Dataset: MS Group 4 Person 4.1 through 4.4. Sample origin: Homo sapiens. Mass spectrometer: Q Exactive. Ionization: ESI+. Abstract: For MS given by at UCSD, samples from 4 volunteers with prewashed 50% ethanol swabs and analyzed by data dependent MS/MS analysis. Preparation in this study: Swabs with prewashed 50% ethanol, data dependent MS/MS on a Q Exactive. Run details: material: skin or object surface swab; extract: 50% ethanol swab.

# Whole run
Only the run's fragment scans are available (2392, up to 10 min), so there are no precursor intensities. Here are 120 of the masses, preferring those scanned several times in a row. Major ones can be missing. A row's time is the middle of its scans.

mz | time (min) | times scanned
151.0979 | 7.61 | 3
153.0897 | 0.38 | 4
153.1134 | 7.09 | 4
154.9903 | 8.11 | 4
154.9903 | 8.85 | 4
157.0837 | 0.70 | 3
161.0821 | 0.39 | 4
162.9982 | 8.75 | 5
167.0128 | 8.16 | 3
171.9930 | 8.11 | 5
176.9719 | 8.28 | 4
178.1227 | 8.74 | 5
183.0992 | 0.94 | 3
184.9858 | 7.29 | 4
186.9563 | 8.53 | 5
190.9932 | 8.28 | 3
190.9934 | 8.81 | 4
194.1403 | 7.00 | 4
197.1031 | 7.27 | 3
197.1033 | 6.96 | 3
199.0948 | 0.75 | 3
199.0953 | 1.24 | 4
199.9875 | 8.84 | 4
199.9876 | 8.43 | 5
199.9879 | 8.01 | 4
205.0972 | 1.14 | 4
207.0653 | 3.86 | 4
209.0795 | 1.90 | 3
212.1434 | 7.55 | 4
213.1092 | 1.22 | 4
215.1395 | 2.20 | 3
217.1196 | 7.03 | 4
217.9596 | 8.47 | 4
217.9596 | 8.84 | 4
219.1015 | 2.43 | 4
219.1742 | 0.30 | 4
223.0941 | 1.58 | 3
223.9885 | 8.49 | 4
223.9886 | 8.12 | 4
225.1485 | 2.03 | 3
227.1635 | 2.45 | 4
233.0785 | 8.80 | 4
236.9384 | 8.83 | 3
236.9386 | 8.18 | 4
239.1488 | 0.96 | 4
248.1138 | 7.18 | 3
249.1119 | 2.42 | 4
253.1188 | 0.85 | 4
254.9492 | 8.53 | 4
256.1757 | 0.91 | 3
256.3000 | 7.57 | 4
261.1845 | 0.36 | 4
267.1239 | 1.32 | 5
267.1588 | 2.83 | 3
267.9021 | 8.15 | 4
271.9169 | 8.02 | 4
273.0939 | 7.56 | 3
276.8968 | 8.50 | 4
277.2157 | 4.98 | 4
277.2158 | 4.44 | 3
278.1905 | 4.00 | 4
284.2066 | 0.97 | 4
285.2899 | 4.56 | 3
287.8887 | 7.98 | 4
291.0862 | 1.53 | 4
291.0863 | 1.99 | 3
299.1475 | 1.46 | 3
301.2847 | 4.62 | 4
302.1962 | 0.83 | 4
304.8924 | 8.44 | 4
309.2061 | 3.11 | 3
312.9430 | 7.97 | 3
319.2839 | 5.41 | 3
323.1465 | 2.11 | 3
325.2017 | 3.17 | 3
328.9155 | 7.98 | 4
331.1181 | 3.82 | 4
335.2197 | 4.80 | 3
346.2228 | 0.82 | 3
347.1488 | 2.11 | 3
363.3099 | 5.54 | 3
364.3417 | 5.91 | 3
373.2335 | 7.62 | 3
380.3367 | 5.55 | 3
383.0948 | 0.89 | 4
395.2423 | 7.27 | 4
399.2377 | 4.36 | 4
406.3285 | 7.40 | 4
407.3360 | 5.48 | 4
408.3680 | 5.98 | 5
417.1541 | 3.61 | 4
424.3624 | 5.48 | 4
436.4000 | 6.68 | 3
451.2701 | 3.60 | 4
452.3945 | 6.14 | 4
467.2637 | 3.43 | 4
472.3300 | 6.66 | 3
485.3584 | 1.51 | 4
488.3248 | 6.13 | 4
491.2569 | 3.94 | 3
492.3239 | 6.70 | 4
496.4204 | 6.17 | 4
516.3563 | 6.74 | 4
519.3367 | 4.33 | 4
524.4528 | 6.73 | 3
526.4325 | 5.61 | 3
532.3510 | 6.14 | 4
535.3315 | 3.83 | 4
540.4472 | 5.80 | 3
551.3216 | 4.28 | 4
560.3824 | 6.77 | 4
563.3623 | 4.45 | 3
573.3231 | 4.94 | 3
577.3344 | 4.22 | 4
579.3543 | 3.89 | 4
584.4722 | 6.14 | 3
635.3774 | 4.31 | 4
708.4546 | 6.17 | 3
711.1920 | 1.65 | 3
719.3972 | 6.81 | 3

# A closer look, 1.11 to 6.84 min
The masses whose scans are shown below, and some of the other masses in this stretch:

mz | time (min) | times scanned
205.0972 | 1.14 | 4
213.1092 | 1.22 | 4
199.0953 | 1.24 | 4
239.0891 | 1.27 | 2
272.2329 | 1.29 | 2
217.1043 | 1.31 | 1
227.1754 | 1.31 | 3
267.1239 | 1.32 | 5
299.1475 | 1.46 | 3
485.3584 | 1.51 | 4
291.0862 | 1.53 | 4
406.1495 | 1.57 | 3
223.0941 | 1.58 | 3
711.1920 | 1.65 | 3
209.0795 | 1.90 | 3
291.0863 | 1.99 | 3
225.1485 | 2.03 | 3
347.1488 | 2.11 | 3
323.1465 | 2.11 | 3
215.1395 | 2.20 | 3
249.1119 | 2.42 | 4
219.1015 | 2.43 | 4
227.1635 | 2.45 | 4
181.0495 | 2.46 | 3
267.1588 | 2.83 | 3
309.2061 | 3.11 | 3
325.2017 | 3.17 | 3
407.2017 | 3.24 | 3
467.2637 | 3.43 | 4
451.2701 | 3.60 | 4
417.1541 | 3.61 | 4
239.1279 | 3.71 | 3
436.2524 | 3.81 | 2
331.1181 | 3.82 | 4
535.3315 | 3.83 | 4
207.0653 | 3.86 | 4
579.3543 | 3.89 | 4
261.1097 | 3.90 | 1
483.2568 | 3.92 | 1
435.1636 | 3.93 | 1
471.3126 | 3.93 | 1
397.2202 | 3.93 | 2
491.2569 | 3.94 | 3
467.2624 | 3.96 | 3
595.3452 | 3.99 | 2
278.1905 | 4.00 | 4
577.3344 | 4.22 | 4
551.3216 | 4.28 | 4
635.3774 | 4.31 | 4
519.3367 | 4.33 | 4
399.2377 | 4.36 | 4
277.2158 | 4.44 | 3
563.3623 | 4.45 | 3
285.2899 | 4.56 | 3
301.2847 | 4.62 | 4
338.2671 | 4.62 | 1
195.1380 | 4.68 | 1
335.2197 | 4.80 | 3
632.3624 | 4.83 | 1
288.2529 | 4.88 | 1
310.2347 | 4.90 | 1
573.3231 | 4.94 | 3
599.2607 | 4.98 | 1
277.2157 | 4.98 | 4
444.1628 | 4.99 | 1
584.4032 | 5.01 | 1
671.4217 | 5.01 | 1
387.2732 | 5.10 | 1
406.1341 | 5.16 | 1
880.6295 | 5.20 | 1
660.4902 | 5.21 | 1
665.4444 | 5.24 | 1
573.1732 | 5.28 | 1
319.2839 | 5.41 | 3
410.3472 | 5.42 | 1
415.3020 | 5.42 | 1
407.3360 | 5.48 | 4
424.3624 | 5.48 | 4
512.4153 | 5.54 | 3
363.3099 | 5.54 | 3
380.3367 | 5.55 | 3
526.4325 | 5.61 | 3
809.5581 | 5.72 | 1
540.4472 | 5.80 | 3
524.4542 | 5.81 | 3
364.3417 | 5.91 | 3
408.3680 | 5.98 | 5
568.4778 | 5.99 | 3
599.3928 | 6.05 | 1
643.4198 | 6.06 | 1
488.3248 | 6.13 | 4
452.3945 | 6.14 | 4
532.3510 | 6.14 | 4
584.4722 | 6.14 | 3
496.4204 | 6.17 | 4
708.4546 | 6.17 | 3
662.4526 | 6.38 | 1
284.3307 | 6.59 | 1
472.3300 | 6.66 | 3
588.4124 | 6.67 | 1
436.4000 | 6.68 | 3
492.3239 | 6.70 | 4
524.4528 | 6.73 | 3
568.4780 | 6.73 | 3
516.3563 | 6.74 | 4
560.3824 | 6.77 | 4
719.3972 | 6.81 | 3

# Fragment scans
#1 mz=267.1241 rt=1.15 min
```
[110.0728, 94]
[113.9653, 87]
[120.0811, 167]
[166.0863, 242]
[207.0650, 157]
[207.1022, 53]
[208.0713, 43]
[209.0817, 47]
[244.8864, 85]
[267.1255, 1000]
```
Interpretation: Mass differences fit C2H4O2 to 207.1022. Small ions: 120.0811 C8H10N+. Often a marker: 120.0811 (phenylalanine immonium); isomers are possible.

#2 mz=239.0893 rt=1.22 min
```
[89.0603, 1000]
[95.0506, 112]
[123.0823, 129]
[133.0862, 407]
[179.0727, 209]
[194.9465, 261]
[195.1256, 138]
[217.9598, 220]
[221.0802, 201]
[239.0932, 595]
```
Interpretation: Mass differences fit H2O to 221.0802. Small ions: 133.0862 C6H13O3+, 89.0603 C4H9O2+. Often a marker: 133.0862 (polyethylene glycol unit), 89.0603 (polyethylene glycol unit); isomers are possible.

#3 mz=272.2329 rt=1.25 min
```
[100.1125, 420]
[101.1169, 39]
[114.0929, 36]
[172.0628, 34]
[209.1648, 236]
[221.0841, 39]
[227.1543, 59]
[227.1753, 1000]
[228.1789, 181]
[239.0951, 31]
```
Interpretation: Mass differences fit C2H7N to 227.1753. Small ions: 100.1125 C6H14N+. Ranked ion formulas (unconfirmed): C14H30N3O2+, score 0.21.

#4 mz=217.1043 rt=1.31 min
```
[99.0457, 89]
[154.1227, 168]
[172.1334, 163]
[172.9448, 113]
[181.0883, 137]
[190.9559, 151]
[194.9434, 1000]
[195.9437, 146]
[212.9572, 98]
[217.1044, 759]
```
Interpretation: Reads as inorganic or metal-containing ion. This scan alone may not settle the call. Confidence 0.78.

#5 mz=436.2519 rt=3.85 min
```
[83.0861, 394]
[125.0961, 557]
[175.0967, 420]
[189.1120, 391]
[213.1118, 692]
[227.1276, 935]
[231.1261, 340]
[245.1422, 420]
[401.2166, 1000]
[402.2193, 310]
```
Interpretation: Tentative composition C20H38NO9+. Confidence 0.85.
Assigned peaks: 401.2166 C20H33O8+; 231.1261 C14H17NO2+•; 227.1276 C12H19O4+; 213.1118 C11H17O4+; 189.1120 C9H17O4+; 175.0967 C8H15O4+; 125.0961 C8H13O+; 83.0861 C6H11+

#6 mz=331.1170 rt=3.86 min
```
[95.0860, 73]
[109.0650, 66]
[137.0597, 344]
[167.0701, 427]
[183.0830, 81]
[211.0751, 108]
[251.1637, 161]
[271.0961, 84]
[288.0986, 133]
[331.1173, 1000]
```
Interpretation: Ion C18H19O6+, likely [M+H]+ of C18H18O6; structure open. Confidence 0.79.
Assigned peaks: 331.1173 C18H19O6+ precursor; 288.0986 C16H16O5+•; 271.0961 C16H15O4+; 211.0751 C14H11O2+; 167.0701 C9H11O3+; 137.0597 C8H9O2+; 109.0650 C7H9O+; 95.0860 C7H11+

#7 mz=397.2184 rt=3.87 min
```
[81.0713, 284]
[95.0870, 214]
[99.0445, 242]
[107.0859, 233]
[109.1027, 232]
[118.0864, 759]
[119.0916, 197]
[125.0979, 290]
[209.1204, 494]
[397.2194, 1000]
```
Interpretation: Small ions: 118.0864 C5H12NO2+, 107.0859 C8H11+, 99.0445 C5H7O2+.

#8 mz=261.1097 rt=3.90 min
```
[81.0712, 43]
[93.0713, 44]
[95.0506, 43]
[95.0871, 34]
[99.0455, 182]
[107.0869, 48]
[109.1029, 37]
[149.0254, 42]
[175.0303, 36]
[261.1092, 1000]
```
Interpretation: Ion formula C13H18NaO4+; adduct and structure open. This ion alone may not settle the call.

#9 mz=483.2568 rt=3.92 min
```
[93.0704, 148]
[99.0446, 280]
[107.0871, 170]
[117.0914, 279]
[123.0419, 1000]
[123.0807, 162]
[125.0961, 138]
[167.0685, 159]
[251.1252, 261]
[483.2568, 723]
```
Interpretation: Tentative composition C23H40NaO9+. This ion alone may not settle the call. Confidence 0.59.
Assigned peaks: 483.2568 C23H40NaO9+ precursor; 251.1252 C12H20NaO4+; 167.0685 C7H12NaO3+; 125.0961 C8H13O+; 123.0807 C8H11O+; 123.0419 C5H8NaO2+; 117.0914 C6H13O2+; 99.0446 C5H7O2+; 93.0704 C7H9+

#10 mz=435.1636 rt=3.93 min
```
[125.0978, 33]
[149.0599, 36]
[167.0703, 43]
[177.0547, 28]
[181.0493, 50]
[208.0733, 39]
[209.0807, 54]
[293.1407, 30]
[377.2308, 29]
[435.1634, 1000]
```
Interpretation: No confident match or formula.

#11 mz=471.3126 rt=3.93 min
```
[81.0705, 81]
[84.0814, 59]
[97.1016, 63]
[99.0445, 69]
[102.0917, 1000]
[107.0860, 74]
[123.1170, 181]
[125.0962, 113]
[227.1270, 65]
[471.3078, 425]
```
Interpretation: Small ions: 125.0962 C8H13O+, 123.1170 C9H15+, 107.0860 C8H11+, 102.0917 C5H12NO+, 99.0445 C5H7O2+, 97.1016 C7H13+, 84.0814 C5H10N+, 81.0705 C6H9+.

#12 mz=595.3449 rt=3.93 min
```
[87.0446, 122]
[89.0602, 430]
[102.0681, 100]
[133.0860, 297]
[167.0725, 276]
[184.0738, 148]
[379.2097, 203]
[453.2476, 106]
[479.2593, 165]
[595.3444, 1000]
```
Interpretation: Small ions: 133.0860 C6H13O3+, 89.0602 C4H9O2+, 87.0446 C4H7O2+. Often a marker: 133.0860 (polyethylene glycol unit), 89.0602 (polyethylene glycol unit); isomers are possible.

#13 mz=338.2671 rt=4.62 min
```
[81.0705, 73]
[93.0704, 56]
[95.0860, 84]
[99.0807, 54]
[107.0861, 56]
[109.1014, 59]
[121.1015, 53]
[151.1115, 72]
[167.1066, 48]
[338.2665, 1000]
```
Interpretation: Small ions: 151.1115 C10H15O+, 121.1015 C9H13+, 109.1014 C8H13+, 107.0861 C8H11+, 99.0807 C6H11O+, 95.0860 C7H11+, 93.0704 C7H9+, 81.0705 C6H9+.

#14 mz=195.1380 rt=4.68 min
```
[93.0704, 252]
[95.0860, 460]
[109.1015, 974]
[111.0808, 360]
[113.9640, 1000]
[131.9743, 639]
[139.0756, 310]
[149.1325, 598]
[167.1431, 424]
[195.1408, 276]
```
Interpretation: Ion C12H19O2+, likely [M+H]+ of C12H18O2; structure open. Confidence 0.83.
Assigned peaks: 167.1431 C11H19O+; 149.1325 C11H17+; 139.0756 C8H11O2+; 111.0808 C7H11O+; 109.1015 C8H13+; 95.0860 C7H11+; 93.0704 C7H9+

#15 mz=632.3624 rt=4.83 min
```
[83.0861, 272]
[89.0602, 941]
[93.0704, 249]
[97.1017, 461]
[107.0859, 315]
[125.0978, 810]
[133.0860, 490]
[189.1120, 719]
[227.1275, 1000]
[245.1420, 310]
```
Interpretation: Small ions: 133.0860 C6H13O3+, 107.0859 C8H11+, 97.1017 C7H13+, 93.0704 C7H9+, 89.0602 C4H9O2+, 83.0861 C6H11+. Often a marker: 133.0860 (polyethylene glycol unit), 89.0602 (polyethylene glycol unit); isomers are possible.

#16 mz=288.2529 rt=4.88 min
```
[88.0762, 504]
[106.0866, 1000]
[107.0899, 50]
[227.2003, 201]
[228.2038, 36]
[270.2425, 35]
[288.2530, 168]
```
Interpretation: [M+H]+ of C16H33NO3: Lauryl diethanolamide, CCCCCCCCCCCC(=O)N(CCO)CCO, or an isomer much like it. Confidence 0.99. Class: Fatty Acyls.
Candidates for C16H33NO3 [M+H]+, with the chance of each: Lauryl diethanolamide, CCCCCCCCCCCC(=O)N(CCO)CCO, p=0.14; not listed, p=0.86
Assigned peaks: 288.2530 C16H34NO3+ precursor; 227.2003 C14H27O2+; 106.0866 C4H12NO2+; 88.0762 C4H10NO+

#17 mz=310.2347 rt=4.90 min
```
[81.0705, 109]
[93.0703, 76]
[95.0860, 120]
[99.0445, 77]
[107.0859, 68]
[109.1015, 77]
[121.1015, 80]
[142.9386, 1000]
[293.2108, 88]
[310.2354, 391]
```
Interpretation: Appears at about the same time as scan 16, and the two masses fit one molecule, C16H33NO3, as [M+H]+ there and [M+Na]+ here. The ion is then C16H33NNaO3+.

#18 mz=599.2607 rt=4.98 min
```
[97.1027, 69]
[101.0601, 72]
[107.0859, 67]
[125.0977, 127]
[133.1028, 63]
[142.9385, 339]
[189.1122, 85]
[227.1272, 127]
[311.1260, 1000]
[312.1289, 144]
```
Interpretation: Tentative composition C34H40NaO8+. Confidence 0.59.
Assigned peaks: 311.1260 C17H20NaO4+; 227.1272 C12H19O4+; 189.1122 C9H17O4+; 107.0859 C8H11+; 101.0601 C5H9O2+

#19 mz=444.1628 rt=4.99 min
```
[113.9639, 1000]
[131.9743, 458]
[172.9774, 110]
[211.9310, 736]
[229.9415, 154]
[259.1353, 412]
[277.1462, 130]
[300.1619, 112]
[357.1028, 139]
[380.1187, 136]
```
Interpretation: Reads as iron adduct ion (FeC18H34N3O4S+). Confidence 0.55.

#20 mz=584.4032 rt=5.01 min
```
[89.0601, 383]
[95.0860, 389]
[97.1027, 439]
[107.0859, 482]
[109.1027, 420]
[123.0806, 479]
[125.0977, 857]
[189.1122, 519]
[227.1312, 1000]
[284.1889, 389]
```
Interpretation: Small ions: 123.0806 C8H11O+, 107.0859 C8H11+, 95.0860 C7H11+, 89.0601 C4H9O2+. Often a marker: 89.0601 (polyethylene glycol unit); isomers are possible.

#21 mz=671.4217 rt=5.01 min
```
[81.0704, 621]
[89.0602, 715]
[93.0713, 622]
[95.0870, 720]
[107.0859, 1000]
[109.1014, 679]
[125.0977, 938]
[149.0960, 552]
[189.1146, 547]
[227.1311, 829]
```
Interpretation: Small ions: 149.0960 C10H13O+, 109.1014 C8H13+, 107.0859 C8H11+, 89.0602 C4H9O2+, 81.0704 C6H9+. Often a marker: 89.0602 (polyethylene glycol unit); isomers are possible.

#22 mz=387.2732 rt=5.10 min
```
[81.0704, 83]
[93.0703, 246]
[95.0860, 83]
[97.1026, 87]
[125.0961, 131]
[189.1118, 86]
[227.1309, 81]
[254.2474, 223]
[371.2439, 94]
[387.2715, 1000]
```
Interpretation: Tentative composition C19H40NaO6+. This ion alone may not settle the call.

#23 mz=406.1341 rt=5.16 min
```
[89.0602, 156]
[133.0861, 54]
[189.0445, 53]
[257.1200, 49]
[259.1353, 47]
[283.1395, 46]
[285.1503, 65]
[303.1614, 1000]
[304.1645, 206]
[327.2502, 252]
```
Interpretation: Small ions: 133.0861 C6H13O3+, 89.0602 C4H9O2+. Often a marker: 89.0602 (polyethylene glycol unit); isomers are possible.

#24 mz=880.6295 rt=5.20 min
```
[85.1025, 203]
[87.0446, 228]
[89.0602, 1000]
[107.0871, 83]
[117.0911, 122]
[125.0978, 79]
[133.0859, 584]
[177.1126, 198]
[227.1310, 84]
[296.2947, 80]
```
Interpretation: Small ions: 133.0859 C6H13O3+, 117.0911 C6H13O2+, 89.0602 C4H9O2+, 87.0446 C4H7O2+. Often a marker: 133.0859 (polyethylene glycol unit), 89.0602 (polyethylene glycol unit); isomers are possible.

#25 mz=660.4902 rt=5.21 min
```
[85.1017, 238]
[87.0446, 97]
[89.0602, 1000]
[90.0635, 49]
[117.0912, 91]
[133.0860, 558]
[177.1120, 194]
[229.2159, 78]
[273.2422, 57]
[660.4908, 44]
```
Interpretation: [M+NH4]+ of C32H66O12; a weak lead is CCCCCCCCCCOCCOCCOCCOCCOCCOCCOCCOCCOCCOCCOCCO or something close to it. Confidence 0.58. Class: Organooxygen compounds.
Assigned peaks: 660.4908 C32H70NO12+ precursor; 273.2422 C16H33O3+; 229.2159 C14H29O2+; 177.1120 C8H17O4+; 133.0860 C6H13O3+; 117.0912 C6H13O2+; 89.0602 C4H9O2+; 87.0446 C4H7O2+; 85.1017 C6H13+

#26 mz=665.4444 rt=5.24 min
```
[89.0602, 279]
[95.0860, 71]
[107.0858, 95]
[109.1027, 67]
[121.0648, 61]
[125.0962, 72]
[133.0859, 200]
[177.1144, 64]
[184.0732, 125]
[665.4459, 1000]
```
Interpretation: Comes out with scan 25, and together they fit one molecule, C32H66O12, as [M+NH4]+ there and [M+Na]+ here. Going by this scan only: Small ions: 133.0859 C6H13O3+, 125.0962 C8H13O+, 121.0648 C8H9O+, 107.0858 C8H11+, 95.0860 C7H11+, 89.0602 C4H9O2+. Often a marker: 133.0859 (polyethylene glycol unit), 89.0602 (polyethylene glycol unit); isomers are possible.

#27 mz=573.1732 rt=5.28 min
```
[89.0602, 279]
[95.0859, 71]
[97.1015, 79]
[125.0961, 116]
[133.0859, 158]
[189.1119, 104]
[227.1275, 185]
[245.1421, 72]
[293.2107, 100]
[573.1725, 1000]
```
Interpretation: Tentative composition C30H30NaO10+. This ion alone may not settle the call. Confidence 0.67.
Assigned peaks: 573.1725 C30H30NaO10+ precursor; 227.1275 C12H19O4+; 189.1119 C9H17O4+; 133.0859 C6H13O3+; 125.0961 C8H13O+; 97.1015 C7H13+; 95.0859 C7H11+; 89.0602 C4H9O2+

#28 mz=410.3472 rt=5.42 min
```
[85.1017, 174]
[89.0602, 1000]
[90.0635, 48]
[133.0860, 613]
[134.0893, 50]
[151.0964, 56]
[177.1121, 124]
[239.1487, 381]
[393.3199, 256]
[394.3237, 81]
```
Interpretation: [M+NH4]+ of C21H44O6; a weak lead is 2-[2-[2-[2-(2-undecoxyethoxy)ethoxy]ethoxy]ethoxy]ethanol, CCCCCCCCCCCOCCOCCOCCOCCOCCO or something close to it. Confidence 0.65. Class: Organooxygen compounds.
Assigned peaks: 393.3199 C21H45O6+; 239.1487 C10H23O6+; 151.0964 C6H15O4+; 85.1017 C6H13+

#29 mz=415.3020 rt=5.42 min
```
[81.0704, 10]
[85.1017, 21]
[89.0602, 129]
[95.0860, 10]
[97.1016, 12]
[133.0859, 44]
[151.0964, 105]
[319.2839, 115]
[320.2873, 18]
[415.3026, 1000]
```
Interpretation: Appears at about the same time as scan 28, and together they fit one molecule, C21H44O6, as [M+NH4]+ there and [M+Na]+ here. [M+Na]+ of C21H44O6; a weak lead is 2-[2-[2-[2-(2-undecoxyethoxy)ethoxy]ethoxy]ethoxy]ethanol, CCCCCCCCCCCOCCOCCOCCOCCOCCO or something close to it. Confidence 0.59. Class: Organooxygen compounds. This ion alone may not settle the call.
Assigned peaks: 415.3026 C21H44NaO6+ precursor; 319.2839 C18H39O4+; 151.0964 C6H15O4+; 97.1016 C7H13+; 95.0860 C7H11+; 85.1017 C6H13+; 81.0704 C6H9+

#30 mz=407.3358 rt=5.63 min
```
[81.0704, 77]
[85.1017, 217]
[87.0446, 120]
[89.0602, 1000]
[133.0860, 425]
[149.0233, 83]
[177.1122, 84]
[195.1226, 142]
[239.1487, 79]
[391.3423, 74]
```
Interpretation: Likely Laureth-5, CCCCCCCCCCCCOCCOCCOCCOCCOCCO or a close isomer (C22H46O6, [M+H]+). Confidence 0.71. Class: Organooxygen compounds.
Assigned peaks: 239.1487 C10H23O6+; 195.1226 C8H19O5+; 87.0446 C4H7O2+; 85.1017 C6H13+; 81.0704 C6H9+

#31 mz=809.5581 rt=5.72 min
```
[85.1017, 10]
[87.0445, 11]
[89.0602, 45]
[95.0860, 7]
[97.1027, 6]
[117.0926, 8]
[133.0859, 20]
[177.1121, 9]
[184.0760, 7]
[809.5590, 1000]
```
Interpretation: Ion C40H82NaO14+, likely [M+Na]+ of C40H82O14; structure open. Confidence 0.87. Class: Organooxygen compounds. This ion alone may not settle the call.
Assigned peaks: 809.5590 C40H82NaO14+ precursor; 177.1121 C8H17O4+; 133.0859 C6H13O3+; 95.0860 C7H11+; 89.0602 C4H9O2+; 87.0445 C4H7O2+; 85.1017 C6H13+

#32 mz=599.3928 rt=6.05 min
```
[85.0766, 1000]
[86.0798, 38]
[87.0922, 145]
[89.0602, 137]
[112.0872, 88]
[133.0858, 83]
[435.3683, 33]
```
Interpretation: Small ions: 133.0858 C6H13O3+, 112.0872 C5H10N3+, 89.0602 C4H9O2+, 87.0922 C4H11N2+, 85.0766 C4H9N2+.

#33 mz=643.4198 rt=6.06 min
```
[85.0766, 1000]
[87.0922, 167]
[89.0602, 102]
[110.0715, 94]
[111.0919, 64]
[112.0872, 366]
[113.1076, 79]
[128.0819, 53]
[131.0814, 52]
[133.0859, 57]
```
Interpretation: Small ions: 133.0859 C6H13O3+, 131.0814 C5H11N2O2+, 128.0819 C5H10N3O+, 113.1076 C6H13N2+, 112.0872 C5H10N3+, 111.0919 C6H11N2+, 110.0715 C5H8N3+, 89.0602 C4H9O2+, 87.0922 C4H11N2+, 85.0766 C4H9N2+.

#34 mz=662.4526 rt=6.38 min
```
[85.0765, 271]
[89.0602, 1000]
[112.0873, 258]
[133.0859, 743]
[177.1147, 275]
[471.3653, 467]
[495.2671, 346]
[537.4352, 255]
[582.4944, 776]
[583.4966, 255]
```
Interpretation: Small ions: 133.0859 C6H13O3+, 112.0873 C5H10N3+, 89.0602 C4H9O2+, 85.0765 C4H9N2+. Often a marker: 133.0859 (polyethylene glycol unit), 89.0602 (polyethylene glycol unit); isomers are possible.

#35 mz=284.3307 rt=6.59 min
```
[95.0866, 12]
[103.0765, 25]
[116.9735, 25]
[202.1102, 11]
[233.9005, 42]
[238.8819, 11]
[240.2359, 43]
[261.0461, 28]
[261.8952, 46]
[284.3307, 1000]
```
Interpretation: Tentative composition C19H42N+. This spectrum alone may not be enough to confirm it.

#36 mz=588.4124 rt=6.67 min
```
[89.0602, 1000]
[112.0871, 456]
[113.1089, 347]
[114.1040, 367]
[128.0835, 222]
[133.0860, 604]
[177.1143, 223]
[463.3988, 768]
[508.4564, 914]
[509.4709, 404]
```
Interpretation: Mass differences fit SO3 to 508.4564. Small ions: 133.0860 C6H13O3+, 112.0871 C5H10N3+, 89.0602 C4H9O2+. Often a marker: 133.0860 (polyethylene glycol unit), 89.0602 (polyethylene glycol unit); isomers are possible.

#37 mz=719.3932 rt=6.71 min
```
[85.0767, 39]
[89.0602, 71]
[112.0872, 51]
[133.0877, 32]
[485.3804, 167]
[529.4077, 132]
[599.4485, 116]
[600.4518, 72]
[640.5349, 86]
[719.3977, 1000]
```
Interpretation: Small ions: 112.0872 C5H10N3+, 89.0602 C4H9O2+, 85.0767 C4H9N2+. Often a marker: 89.0602 (polyethylene glycol unit); isomers are possible.

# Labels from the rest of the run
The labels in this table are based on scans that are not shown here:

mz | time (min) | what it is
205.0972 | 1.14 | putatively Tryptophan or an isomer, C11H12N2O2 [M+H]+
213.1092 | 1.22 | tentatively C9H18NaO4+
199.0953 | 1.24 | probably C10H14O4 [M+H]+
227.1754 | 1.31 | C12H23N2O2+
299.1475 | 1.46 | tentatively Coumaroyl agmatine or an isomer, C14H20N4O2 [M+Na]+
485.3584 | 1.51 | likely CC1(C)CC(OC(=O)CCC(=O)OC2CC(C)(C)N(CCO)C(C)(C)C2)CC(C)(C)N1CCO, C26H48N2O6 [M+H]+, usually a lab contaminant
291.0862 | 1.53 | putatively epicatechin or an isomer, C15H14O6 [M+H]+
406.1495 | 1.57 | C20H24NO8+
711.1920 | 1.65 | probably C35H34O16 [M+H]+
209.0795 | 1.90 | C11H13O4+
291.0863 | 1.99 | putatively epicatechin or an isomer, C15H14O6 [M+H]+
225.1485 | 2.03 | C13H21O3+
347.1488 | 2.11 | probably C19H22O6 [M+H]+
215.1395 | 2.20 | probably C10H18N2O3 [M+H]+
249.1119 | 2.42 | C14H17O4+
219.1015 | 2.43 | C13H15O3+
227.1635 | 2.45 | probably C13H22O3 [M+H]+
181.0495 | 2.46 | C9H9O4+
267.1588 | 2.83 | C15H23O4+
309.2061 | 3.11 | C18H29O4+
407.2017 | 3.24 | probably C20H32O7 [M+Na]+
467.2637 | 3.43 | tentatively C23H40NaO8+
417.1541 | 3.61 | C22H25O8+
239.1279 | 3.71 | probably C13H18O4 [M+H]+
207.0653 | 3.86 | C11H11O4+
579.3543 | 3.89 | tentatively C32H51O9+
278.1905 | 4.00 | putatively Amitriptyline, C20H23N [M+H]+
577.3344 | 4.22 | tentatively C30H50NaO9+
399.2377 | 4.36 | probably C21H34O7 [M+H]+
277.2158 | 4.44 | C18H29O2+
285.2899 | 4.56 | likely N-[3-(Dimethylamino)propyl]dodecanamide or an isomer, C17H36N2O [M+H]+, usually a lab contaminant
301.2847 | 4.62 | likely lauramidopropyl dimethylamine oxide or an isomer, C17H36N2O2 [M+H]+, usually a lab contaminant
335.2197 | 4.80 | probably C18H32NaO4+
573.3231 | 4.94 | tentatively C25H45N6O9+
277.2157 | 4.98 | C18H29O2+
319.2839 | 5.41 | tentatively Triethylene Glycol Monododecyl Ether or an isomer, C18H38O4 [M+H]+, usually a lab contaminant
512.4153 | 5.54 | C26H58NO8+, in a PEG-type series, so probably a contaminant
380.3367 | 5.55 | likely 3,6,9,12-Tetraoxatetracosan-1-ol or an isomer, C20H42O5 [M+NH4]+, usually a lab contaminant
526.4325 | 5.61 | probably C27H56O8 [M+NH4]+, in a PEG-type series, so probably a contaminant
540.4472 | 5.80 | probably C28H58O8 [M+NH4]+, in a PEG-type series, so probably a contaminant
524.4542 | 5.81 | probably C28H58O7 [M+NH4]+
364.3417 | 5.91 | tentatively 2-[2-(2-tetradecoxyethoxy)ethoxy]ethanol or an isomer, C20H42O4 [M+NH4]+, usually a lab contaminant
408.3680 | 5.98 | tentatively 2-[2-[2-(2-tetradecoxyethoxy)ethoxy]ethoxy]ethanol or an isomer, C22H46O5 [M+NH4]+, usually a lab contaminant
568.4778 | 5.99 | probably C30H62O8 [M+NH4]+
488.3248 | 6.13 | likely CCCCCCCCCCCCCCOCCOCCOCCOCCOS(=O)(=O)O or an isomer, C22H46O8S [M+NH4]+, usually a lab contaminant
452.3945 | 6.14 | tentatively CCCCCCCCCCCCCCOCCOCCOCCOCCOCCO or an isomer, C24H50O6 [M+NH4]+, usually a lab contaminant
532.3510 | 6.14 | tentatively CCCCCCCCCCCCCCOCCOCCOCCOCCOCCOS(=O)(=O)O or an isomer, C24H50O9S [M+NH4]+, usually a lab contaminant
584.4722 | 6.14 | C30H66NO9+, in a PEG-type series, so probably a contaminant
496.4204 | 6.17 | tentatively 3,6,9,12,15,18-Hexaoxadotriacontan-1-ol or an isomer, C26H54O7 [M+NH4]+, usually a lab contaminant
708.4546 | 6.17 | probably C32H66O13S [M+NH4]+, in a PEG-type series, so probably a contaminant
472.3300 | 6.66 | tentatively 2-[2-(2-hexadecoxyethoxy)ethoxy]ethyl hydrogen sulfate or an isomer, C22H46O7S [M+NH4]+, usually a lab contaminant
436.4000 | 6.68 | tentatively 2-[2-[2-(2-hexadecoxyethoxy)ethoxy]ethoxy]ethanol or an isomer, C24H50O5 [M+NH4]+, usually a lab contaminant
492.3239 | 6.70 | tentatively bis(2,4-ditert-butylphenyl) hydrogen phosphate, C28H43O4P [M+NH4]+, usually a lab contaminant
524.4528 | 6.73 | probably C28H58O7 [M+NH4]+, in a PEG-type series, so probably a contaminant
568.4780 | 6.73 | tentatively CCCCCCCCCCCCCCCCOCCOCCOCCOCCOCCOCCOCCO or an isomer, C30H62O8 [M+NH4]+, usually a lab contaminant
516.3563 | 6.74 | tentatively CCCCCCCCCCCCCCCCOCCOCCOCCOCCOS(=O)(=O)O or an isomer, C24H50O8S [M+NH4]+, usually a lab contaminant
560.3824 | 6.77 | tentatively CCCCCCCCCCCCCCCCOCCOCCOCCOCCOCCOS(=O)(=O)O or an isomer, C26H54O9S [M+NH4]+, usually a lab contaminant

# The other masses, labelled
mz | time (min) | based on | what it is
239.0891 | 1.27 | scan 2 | no label
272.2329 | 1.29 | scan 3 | no label
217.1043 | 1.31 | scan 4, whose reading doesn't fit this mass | no label
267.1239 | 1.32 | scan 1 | no label
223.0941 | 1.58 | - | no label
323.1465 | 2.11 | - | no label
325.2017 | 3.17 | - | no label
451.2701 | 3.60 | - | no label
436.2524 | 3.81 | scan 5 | tentatively C20H38NO9+
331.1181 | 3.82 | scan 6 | probably C18H18O6 [M+H]+
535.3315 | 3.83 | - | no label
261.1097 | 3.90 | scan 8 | probably C13H18NaO4+
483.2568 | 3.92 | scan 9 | tentatively C23H40NaO9+
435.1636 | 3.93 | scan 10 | no label
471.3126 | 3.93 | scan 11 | no label
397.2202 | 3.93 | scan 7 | no label
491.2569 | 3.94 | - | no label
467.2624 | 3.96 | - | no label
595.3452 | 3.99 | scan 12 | no label
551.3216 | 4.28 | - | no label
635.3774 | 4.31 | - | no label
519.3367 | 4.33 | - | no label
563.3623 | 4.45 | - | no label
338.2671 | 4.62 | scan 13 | no label
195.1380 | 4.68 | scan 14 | probably C12H18O2 [M+H]+
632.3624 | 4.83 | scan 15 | no label
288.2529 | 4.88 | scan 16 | Lauryl diethanolamide or an isomer, C16H33NO3 [M+H]+, usually a lab contaminant
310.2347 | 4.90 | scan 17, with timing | probably [M+Na]+ of the molecule that gives 288.2529 (Lauryl diethanolamide or an isomer), usually a lab contaminant
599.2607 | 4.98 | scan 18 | tentatively C34H40NaO8+
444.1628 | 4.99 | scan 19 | probably an iron adduct ion
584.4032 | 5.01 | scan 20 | no label
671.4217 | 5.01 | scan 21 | no label
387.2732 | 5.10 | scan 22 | tentatively C19H40NaO6+
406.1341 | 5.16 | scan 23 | no label
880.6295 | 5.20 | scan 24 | no label
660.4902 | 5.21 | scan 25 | tentatively CCCCCCCCCCOCCOCCOCCOCCOCCOCCOCCOCCOCCOCCOCCO or an isomer, C32H66O12 [M+NH4]+, usually a lab contaminant
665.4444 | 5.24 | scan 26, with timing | probably [M+Na]+ of the molecule that gives 660.4902 (tentatively CCCCCCCCCCOCCOCCOCCOCCOCCOCCOCCOCCOCCOCCOCCO or an isomer), usually a lab contaminant
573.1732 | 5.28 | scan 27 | tentatively C30H30NaO10+
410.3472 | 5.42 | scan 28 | tentatively 2-[2-[2-[2-(2-undecoxyethoxy)ethoxy]ethoxy]ethoxy]ethanol or an isomer, C21H44O6 [M+NH4]+, usually a lab contaminant
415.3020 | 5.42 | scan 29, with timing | probably [M+Na]+ of the molecule that gives 410.3472 (C21H44O6), usually a lab contaminant
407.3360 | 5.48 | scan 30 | likely Laureth-5 or an isomer, C22H46O6 [M+H]+, usually a lab contaminant
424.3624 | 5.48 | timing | probably [M+NH4]+ of the molecule that gives 407.3360 (likely Laureth-5 or an isomer), usually a lab contaminant
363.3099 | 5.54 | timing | probably [M+H]+ of the molecule that gives 380.3367 (likely 3,6,9,12-Tetraoxatetracosan-1-ol or an isomer), usually a lab contaminant
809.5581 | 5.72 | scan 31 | probably C40H82O14 [M+Na]+
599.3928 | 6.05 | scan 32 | no label
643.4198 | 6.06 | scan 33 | no label
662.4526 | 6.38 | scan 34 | no label
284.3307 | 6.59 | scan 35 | tentatively C19H42N+
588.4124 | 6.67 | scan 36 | no label
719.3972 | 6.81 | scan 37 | no label

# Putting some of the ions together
- At 4.88 min, 2 masses probably come from one molecule, Lauryl diethanolamide or an isomer (C16H33NO3), usually a lab contaminant: 288.2529 [M+H]+ and 310.2347 [M+Na]+.
- At 5.21 min, 2 masses probably come from one molecule, tentatively CCCCCCCCCCOCCOCCOCCOCCOCCOCCOCCOCCOCCOCCOCCO or an isomer (C32H66O12), usually a lab contaminant: 660.4902 [M+NH4]+ and 665.4444 [M+Na]+.
- At 5.42 min, 2 masses probably come from one molecule, tentatively 2-[2-[2-[2-(2-undecoxyethoxy)ethoxy]ethoxy]ethoxy]ethanol or an isomer (C21H44O6), usually a lab contaminant: 410.3472 [M+NH4]+ and 415.3020 [M+Na]+.
- At 5.48 min, 2 masses probably come from one molecule, likely Laureth-5 or an isomer (C22H46O6), usually a lab contaminant: 407.3360 [M+H]+ and 424.3624 [M+NH4]+.
- At 5.55 min, 2 masses probably come from one molecule, likely 3,6,9,12-Tetraoxatetracosan-1-ol or an isomer (C20H42O5), usually a lab contaminant: 380.3367 [M+NH4]+ and 363.3099 [M+H]+.